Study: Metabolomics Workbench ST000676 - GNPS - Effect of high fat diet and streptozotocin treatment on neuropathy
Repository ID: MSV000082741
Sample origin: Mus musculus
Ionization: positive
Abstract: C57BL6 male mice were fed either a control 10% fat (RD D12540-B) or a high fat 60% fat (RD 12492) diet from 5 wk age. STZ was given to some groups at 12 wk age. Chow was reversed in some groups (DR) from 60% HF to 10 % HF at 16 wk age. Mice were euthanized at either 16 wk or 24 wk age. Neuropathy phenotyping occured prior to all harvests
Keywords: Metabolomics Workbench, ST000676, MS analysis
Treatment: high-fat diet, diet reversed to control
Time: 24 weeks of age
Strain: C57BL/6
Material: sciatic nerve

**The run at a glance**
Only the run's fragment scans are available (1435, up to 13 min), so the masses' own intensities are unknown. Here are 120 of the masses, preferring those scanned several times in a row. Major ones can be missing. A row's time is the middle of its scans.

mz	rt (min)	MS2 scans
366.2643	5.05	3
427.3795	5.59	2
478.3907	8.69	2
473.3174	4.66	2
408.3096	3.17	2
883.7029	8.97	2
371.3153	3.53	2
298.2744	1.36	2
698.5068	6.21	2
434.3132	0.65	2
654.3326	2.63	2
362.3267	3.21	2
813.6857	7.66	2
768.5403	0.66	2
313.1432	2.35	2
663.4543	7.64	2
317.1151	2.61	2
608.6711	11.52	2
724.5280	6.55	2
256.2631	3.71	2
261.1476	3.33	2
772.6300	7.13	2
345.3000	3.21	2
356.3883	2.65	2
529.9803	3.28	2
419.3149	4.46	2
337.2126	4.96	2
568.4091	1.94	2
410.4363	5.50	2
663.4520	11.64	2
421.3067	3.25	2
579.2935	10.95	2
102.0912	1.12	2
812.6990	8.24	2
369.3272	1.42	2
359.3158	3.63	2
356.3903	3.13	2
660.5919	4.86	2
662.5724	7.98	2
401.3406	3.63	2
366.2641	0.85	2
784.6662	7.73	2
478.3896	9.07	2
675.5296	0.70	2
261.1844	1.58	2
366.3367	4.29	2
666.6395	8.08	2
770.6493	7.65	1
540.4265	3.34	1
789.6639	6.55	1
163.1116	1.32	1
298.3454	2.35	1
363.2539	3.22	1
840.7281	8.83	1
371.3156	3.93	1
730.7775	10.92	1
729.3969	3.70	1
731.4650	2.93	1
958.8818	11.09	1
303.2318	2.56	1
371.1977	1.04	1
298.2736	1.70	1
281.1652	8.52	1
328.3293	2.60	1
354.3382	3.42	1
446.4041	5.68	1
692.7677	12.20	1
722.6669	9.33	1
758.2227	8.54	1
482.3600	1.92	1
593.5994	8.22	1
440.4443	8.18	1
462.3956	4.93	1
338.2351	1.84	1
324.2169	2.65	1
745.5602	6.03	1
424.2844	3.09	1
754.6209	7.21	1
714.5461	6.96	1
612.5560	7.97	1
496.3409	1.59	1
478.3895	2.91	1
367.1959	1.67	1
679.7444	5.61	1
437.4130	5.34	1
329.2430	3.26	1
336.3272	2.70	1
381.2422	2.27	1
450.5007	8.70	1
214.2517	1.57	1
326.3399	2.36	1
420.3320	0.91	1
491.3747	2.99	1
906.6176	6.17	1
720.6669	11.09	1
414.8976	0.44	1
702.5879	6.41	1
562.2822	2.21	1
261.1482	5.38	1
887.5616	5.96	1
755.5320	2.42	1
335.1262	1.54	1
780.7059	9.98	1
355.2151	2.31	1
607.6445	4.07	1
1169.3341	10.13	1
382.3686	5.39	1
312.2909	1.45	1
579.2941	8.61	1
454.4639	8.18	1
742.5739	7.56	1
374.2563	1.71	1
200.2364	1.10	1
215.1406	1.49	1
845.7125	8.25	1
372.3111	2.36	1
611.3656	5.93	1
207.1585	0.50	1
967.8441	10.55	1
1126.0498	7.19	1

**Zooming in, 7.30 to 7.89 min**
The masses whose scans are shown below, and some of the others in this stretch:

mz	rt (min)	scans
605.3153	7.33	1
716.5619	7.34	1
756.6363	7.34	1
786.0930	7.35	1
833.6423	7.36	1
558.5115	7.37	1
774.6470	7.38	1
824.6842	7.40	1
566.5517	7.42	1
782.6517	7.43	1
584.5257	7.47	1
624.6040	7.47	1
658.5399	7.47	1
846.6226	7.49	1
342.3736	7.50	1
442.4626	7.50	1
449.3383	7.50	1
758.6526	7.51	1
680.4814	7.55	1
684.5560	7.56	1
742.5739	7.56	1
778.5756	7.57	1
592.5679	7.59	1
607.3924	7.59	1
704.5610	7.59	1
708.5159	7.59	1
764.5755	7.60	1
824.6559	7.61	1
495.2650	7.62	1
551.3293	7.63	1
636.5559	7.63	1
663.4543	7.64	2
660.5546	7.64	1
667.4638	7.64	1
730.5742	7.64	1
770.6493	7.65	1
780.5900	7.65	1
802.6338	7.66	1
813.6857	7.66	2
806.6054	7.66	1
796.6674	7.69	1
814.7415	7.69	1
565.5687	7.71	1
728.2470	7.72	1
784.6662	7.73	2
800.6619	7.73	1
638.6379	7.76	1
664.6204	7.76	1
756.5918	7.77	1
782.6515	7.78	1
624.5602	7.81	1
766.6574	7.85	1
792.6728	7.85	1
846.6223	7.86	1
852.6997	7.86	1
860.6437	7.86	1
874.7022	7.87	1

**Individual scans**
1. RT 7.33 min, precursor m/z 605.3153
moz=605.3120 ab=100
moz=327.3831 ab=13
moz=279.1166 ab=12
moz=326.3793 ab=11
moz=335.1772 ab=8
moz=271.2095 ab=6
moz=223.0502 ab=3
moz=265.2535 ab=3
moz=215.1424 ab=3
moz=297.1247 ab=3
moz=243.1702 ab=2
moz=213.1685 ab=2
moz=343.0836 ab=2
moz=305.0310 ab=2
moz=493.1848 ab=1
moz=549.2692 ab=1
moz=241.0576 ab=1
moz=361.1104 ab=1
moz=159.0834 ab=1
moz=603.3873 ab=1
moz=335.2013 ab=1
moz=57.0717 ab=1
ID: The ion is C33H51O6P2+. A better scan would help confirm this.

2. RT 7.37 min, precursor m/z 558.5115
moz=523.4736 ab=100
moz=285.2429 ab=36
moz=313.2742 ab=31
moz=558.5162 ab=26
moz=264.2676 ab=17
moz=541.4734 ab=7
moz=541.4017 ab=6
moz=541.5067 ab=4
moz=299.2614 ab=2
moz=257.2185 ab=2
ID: diacylglycerol; DG 14:0_16:0; C33H64O5; [M+NH4]+. The spectrum gives chain length, not branching or attachment site.
Peaks: m/z 264.2676 C18H34N+; m/z 285.2429 C17H33O3+; m/z 313.2742 C19H37O3+; m/z 523.4736 C33H63O4+

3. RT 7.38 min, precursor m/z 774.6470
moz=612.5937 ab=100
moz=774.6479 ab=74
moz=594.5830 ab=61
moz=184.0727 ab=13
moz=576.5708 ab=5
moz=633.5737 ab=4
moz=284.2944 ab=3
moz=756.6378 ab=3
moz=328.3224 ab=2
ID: Probably HexCer 38:0;O3, C44H87NO9, as [M+H]+. Estimated probability 0.74.
Peaks: m/z 576.5708 C38H74NO2+; m/z 594.5830 C38H76NO3+; m/z 612.5937 C38H78NO4+; m/z 774.6479 precursor

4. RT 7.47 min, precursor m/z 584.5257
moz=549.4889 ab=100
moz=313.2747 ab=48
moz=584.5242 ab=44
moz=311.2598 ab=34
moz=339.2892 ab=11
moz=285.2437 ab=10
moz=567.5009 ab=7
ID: The ion is C35H70NO5+. Estimated probability 1.00. Class: Glycerolipids.
Peaks: m/z 285.2437 C17H33O3+; m/z 313.2747 C19H37O3+; m/z 339.2892 C21H39O3+; m/z 549.4889 C35H65O4+; m/z 567.5009 C35H67O5+; m/z 584.5242 precursor

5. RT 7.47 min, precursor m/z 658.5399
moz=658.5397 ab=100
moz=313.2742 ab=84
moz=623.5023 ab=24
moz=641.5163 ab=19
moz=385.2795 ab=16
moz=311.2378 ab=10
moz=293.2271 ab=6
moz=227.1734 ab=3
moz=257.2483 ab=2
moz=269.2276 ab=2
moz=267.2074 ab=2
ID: [M+NH4]+ of C41H68O5. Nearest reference: DG 16:0_22:6; the fit is partial. Double-bond positions are not determined. Belongs to diacylglycerol.
Peaks: m/z 257.2483 C16H33O2+; m/z 269.2276 C20H29+; m/z 293.2271 C22H29+; m/z 311.2378 C22H31O+; m/z 313.2742 C19H37O3+; m/z 623.5023 C41H67O4+; m/z 641.5163 C41H69O5+; m/z 658.5397 precursor

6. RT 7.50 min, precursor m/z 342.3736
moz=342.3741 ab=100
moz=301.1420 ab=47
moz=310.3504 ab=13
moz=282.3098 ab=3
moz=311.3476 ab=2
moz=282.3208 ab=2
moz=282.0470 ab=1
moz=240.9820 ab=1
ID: Ion formula probably C22H48NO+. This spectrum alone may not be enough to confirm it.

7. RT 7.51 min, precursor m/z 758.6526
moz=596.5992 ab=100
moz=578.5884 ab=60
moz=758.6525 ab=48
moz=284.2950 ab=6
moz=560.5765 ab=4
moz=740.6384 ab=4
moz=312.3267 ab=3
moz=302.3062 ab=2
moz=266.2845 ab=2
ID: Probably HexCer 38:0;O2, C44H87NO8, as [M+H]+. Estimated probability 0.85.
Peaks: m/z 284.2950 C18H38NO+; m/z 578.5884 C38H76NO2+; m/z 596.5992 C38H78NO3+; m/z 758.6525 precursor

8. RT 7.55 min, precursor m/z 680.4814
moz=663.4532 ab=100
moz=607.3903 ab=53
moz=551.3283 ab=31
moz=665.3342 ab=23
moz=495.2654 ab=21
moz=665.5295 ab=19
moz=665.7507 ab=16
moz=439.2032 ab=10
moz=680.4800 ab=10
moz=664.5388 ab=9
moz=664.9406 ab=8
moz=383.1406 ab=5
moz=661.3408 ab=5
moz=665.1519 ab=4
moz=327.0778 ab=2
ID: Likely Tris(2,4-di-tert-butylphenyl)phosphate, CC(C)(C)c1ccc(OP(=O)(Oc2ccc(C(C)(C)C)cc2C(C)(C)C)Oc2ccc(C(C)(C)C)cc2C(C)(C)C)c(C(C)(C)C)c1 (C42H63O4P, [M+NH4]+). Estimated probability 0.70. Class: Organic phosphoric acids and derivatives.
Chance of each structure for C42H63O4P [M+NH4]+: Tris(2,4-di-tert-butylphenyl)phosphate, CC(C)(C)c1ccc(OP(=O)(Oc2ccc(C(C)(C)C)cc2C(C)(C)C)Oc2ccc(C(C)(C)C)cc2C(C)(C)C)c(C(C)(C)C)c1 (70%); tris(3,5-ditert-butylphenyl) phosphate, CC(C)(C)c1cc(OP(=O)(Oc2cc(C(C)(C)C)cc(C(C)(C)C)c2)Oc2cc(C(C)(C)C)cc(C(C)(C)C)c2)cc(C(C)(C)C)c1 (4%); something else (26%)
Peaks: m/z 383.1406 C22H24O4P+; m/z 439.2032 C26H32O4P+; m/z 495.2654 C30H40O4P+; m/z 551.3283 C34H48O4P+; m/z 607.3903 C38H56O4P+; m/z 663.4532 C42H64O4P+; m/z 680.4800 precursor

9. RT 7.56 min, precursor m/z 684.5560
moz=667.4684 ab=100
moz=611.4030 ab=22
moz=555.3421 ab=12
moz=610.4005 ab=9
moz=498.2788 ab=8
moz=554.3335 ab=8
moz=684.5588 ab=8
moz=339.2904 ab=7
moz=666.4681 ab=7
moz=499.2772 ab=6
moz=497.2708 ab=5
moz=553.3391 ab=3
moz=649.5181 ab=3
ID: Ion formula probably C43H74NO5+. Some main peaks are unassigned, so the spectrum may be mixed.

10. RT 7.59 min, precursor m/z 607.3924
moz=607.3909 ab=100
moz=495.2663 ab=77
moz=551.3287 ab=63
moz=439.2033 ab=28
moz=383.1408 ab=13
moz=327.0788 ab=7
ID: Likely formula C38H55O4P ([M+H]+, ion C38H56O4P+). Estimated probability 0.87. Class: Organic phosphoric acids and derivatives.
Chance of each structure for C38H55O4P [M+H]+: CC(C)(C)c1ccc(OP(=O)(Oc2ccc(C(C)(C)C)cc2C(C)(C)C)Oc2ccc(C(C)(C)C)cc2C(C)(C)C)cc1 (in silico) (16%); (2-tert-butylphenyl) bis(2,4-ditert-butylphenyl) phosphate, CC(C)(C)c1ccc(OP(=O)(Oc2ccccc2C(C)(C)C)Oc2ccc(C(C)(C)C)cc2C(C)(C)C)c(C(C)(C)C)c1 (4%); something else (80%)
Peaks: m/z 383.1408 C22H24O4P+; m/z 439.2033 C26H32O4P+; m/z 495.2663 C30H40O4P+; m/z 551.3287 C34H48O4P+; m/z 607.3909 precursor

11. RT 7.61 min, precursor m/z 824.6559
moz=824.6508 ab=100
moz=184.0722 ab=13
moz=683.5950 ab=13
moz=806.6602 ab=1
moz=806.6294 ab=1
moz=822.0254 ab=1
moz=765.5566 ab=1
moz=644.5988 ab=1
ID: Level 3: PC O-40:4 | C48H90NO7P | [M+H]+.
Peaks: m/z 184.0722 C5H15NO4P+; m/z 683.5950 C45H79O4+; m/z 824.6508 precursor

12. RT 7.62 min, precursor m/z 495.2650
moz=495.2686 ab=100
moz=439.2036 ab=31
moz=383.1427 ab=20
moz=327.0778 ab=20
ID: The ion is C30H40O4P+. Estimated probability 1.00. Class: Organic phosphoric acids and derivatives. Possibly formed in the source.
Peaks: m/z 327.0778 C18H16O4P+; m/z 383.1427 C22H24O4P+; m/z 439.2036 C26H32O4P+; m/z 495.2686 precursor

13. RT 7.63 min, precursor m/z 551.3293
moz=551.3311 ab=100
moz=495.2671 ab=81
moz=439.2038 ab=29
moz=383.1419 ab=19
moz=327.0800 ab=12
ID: [M+H]+ of C34H47O4P; a weak lead is bis(2,4-ditert-butylphenyl) phenyl phosphate, CC(C)(C)c1ccc(OP(=O)(Oc2ccccc2)Oc2ccc(C(C)(C)C)cc2C(C)(C)C)c(C(C)(C)C)c1 or something close to it. Estimated probability 0.52. Class: Organic phosphoric acids and derivatives.
Chance of each structure for C34H47O4P [M+H]+: bis(2,4-ditert-butylphenyl) phenyl phosphate, CC(C)(C)c1ccc(OP(=O)(Oc2ccccc2)Oc2ccc(C(C)(C)C)cc2C(C)(C)C)c(C(C)(C)C)c1 (34%); something else (66%)
Peaks: m/z 383.1419 C22H24O4P+; m/z 439.2038 C26H32O4P+; m/z 495.2671 C30H40O4P+; m/z 551.3311 precursor

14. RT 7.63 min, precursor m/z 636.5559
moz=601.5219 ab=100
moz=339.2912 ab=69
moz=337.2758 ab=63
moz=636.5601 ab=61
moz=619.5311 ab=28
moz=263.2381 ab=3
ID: The ion is C39H74NO5+. Estimated probability 1.00. Class: Glycerolipids.
Peaks: m/z 337.2758 C24H35N+•; m/z 601.5219 C39H69O4+; m/z 619.5311 C39H71O5+; m/z 636.5601 precursor

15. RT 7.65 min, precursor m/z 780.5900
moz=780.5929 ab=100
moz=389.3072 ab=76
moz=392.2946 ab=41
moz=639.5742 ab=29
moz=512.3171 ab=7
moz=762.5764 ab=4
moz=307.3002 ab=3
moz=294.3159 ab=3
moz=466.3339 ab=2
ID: A weak lead: PE O-40:5, C45H82NO7P, [M+H]+. Estimated probability 0.52.
Peaks: m/z 294.3159 C20H40N+; m/z 307.3002 C21H39O+; m/z 392.2946 C27H38NO+; m/z 639.5742 C43H75O3+; m/z 762.5764 C45H81NO6P+; m/z 780.5929 precursor

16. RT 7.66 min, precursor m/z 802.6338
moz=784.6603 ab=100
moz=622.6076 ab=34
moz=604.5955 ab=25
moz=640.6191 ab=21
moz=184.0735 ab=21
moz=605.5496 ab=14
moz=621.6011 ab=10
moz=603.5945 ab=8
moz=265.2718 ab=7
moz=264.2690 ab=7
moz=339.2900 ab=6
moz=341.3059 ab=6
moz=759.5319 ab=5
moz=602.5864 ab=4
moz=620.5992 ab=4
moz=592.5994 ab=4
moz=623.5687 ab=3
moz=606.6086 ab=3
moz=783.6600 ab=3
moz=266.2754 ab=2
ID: Ion formula probably C45H89NO8P+. A better scan would help confirm this. Estimated probability 0.72.
Peaks: m/z 184.0735 C5H15NO4P+; m/z 264.2690 C18H34N+; m/z 339.2900 C21H39O3+; m/z 341.3059 C21H41O3+; m/z 602.5864 C40H76NO2+; m/z 605.5496 C39H73O4+

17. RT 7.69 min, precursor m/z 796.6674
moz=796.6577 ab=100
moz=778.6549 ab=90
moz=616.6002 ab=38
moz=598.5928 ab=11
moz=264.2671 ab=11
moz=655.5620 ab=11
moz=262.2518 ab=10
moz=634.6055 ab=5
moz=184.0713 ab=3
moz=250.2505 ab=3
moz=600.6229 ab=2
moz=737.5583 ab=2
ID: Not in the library, but it fragments like HexCer 42:2;O2 offset by -14.0157 = -CH2. So [M+H]+ of C47H89NO8. The scaffold is a hypothesis.
Peaks: m/z 262.2518 C18H32N+; m/z 598.5928 C41H76NO+; m/z 778.6549 C47H88NO7+; m/z 796.6577 precursor

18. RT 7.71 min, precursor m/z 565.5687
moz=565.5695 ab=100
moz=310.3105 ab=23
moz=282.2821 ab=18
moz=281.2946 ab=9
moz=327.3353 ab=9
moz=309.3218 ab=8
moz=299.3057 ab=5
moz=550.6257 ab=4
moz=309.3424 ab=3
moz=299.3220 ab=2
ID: [M+H]+ of C36H72N2O2; probably N-[2-(hexadecanoylamino)ethyl]octadecanamide, CCCCCCCCCCCCCCCCCC(=O)NCCNC(=O)CCCCCCCCCCCCCCC or a near isomer. Estimated probability 0.73. Class: Fatty Acyls.
Peaks: m/z 281.2946 C18H37N2+; m/z 299.3057 C18H39N2O+; m/z 310.3105 C20H40NO+; m/z 327.3353 C20H43N2O+; m/z 565.5695 precursor

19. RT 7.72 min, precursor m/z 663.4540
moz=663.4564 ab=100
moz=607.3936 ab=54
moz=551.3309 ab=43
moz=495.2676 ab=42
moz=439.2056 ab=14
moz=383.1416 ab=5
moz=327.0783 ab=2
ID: Appears at about the same time as scan 8, and together they fit one molecule, C42H63O4P, as [M+NH4]+ there and [M+H]+ here. Level 2: Tris(2,4-di-tert-butylphenyl)phosphate | C42H63O4P | [M+H]+ | CC(C)(C)c1ccc(OP(=O)(Oc2ccc(C(C)(C)C)cc2C(C)(C)C)Oc2ccc(C(C)(C)C)cc2C(C)(C)C)c(C(C)(C)C)c1. Compound class: Organic acids and derivatives / Organic phosphoric acids and derivatives.
Peaks: m/z 383.1416 C22H24O4P+; m/z 439.2056 C26H32O4P+; m/z 495.2676 C30H40O4P+; m/z 551.3309 C34H48O4P+; m/z 607.3936 C38H56O4P+; m/z 663.4564 precursor

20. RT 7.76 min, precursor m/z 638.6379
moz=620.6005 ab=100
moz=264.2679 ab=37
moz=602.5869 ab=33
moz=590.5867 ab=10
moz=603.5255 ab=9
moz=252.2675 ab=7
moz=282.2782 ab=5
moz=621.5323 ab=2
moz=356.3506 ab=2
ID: Reads as inorganic or metal-containing ion. Estimated probability 0.80.

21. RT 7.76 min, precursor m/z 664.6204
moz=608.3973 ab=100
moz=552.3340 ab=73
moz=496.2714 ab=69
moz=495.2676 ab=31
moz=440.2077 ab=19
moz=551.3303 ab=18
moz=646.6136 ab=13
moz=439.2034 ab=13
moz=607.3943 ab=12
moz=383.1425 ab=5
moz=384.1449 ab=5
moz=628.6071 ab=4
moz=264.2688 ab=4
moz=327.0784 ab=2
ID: Ion formula probably C42H82NO4+. Some main peaks are unassigned, so the spectrum may be mixed.

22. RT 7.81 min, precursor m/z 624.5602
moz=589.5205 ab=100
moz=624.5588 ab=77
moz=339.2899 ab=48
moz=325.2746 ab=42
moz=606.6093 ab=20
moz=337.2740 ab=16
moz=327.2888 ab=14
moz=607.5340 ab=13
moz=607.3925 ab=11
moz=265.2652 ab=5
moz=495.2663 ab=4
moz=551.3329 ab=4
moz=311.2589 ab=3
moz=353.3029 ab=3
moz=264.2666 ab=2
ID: DG 35:2, C38H70O5, [M+NH4]+; diacylglycerol by its class-specific fragments. Sum composition; the individual chains are not resolved.
Peaks: m/z 325.2746 C20H37O3+; m/z 327.2888 C20H39O3+; m/z 337.2740 C21H37O3+; m/z 339.2899 C21H39O3+; m/z 589.5205 C38H69O4+; m/z 624.5588 precursor

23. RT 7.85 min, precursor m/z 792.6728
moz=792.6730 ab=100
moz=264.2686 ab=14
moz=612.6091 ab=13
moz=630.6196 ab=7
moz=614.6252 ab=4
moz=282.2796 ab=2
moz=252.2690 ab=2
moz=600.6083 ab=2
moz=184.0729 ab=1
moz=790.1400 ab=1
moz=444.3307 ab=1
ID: A weak lead: HexCer 42:2;O2, C48H91NO8, [M+H-H2O]+. Estimated probability 0.60.
Peaks: m/z 252.2690 C17H34N+; m/z 264.2686 C18H34N+; m/z 282.2796 C18H36NO+; m/z 444.3307 C24H46NO6+; m/z 600.6083 C41H78NO+; m/z 612.6091 C42H78NO+; m/z 614.6252 C42H80NO+; m/z 630.6196 C42H80NO2+; m/z 792.6730 precursor

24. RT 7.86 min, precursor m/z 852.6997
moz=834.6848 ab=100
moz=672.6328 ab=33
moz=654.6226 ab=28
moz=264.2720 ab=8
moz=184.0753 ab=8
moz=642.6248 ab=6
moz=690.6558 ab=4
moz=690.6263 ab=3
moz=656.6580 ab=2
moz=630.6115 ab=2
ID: Likely formula C50H93NO9 ([M+H]+, ion C50H94NO9+). Estimated probability 0.87. Class: Sphingolipids. A better scan would help confirm this.
Peaks: m/z 184.0753 C12H10NO+; m/z 834.6848 C50H92NO8+

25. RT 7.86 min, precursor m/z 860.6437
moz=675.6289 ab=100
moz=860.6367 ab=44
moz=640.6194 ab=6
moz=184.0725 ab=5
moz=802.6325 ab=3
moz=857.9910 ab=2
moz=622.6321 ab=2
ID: Lipid: PS 41:1 (C47H90NO10P, [M+H]+). Only the total of carbons and double bonds is known.
Peaks: m/z 640.6194 C40H82NO4+; m/z 675.6289 C44H83O4+; m/z 860.6367 precursor

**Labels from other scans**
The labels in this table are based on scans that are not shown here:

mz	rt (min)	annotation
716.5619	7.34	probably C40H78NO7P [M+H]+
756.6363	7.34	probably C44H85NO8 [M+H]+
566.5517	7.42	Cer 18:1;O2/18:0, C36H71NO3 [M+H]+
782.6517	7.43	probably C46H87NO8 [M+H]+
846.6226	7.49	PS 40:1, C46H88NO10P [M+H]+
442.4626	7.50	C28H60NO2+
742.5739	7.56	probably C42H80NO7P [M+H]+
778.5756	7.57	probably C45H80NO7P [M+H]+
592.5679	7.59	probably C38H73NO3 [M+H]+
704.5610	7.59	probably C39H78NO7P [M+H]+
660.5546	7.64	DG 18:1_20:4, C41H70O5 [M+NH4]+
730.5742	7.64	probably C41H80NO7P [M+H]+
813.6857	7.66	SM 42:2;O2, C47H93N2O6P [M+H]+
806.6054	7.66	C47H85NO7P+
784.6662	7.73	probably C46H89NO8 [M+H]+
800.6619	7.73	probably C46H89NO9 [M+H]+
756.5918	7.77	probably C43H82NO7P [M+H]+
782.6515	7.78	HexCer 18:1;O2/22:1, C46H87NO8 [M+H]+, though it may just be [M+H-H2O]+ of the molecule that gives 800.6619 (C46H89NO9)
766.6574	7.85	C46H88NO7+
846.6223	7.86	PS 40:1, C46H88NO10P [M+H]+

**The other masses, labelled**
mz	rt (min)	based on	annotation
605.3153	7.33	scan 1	probably C33H51O6P2+
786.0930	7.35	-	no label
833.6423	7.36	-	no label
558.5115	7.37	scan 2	DG 14:0_16:0, C33H64O5 [M+NH4]+
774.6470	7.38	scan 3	likely HexCer 38:0;O3, C44H87NO9 [M+H]+
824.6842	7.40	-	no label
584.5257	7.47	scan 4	C35H70NO5+
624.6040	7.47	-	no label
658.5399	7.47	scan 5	tentatively DG 16:0_22:6 or an isomer, C41H68O5 [M+NH4]+
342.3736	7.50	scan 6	tentatively C22H48NO+
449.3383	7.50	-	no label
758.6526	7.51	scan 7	likely HexCer 38:0;O2, C44H87NO8 [M+H]+
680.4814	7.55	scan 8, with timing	probably [M+NH4]+ of the molecule that gives 663.4543 (putatively Tris(2,4-di-tert-butylphenyl)phosphate), usually a lab contaminant
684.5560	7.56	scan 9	tentatively C43H74NO5+ (the spectrum may be mixed)
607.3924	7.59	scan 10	probably C38H55O4P [M+H]+
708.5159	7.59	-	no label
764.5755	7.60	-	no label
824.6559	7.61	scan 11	PC O-40:4, C48H90NO7P [M+H]+
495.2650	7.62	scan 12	C30H40O4P+
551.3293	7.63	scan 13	tentatively bis(2,4-ditert-butylphenyl) phenyl phosphate or an isomer, C34H47O4P [M+H]+, usually a lab contaminant
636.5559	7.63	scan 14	C39H74NO5+
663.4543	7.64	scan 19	putatively Tris(2,4-di-tert-butylphenyl)phosphate, C42H63O4P [M+H]+, usually a lab contaminant
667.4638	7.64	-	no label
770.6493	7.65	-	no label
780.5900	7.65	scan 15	tentatively PE O-40:5, C45H82NO7P [M+H]+
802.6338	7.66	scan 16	tentatively C45H89NO8P+
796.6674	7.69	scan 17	probably C47H89NO8 [M+H]+
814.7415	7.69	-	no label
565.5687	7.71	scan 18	likely N-[2-(hexadecanoylamino)ethyl]octadecanamide or an isomer, C36H72N2O2 [M+H]+, usually a lab contaminant
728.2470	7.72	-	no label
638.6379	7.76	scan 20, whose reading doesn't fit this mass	no label
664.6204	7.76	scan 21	tentatively C42H82NO4+ (the spectrum may be mixed)
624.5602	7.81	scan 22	DG 35:2, C38H70O5 [M+NH4]+
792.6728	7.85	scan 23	tentatively HexCer 42:2;O2, C48H91NO8 [M+H-H2O]+
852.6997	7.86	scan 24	probably C50H93NO9 [M+H]+
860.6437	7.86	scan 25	PS 41:1, C47H90NO10P [M+H]+
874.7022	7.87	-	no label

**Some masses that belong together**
- At 7.64 min, 2 masses probably come from one molecule, putatively Tris(2,4-di-tert-butylphenyl)phosphate (C42H63O4P), usually a lab contaminant: 663.4543 [M+H]+ and 680.4814 [M+NH4]+.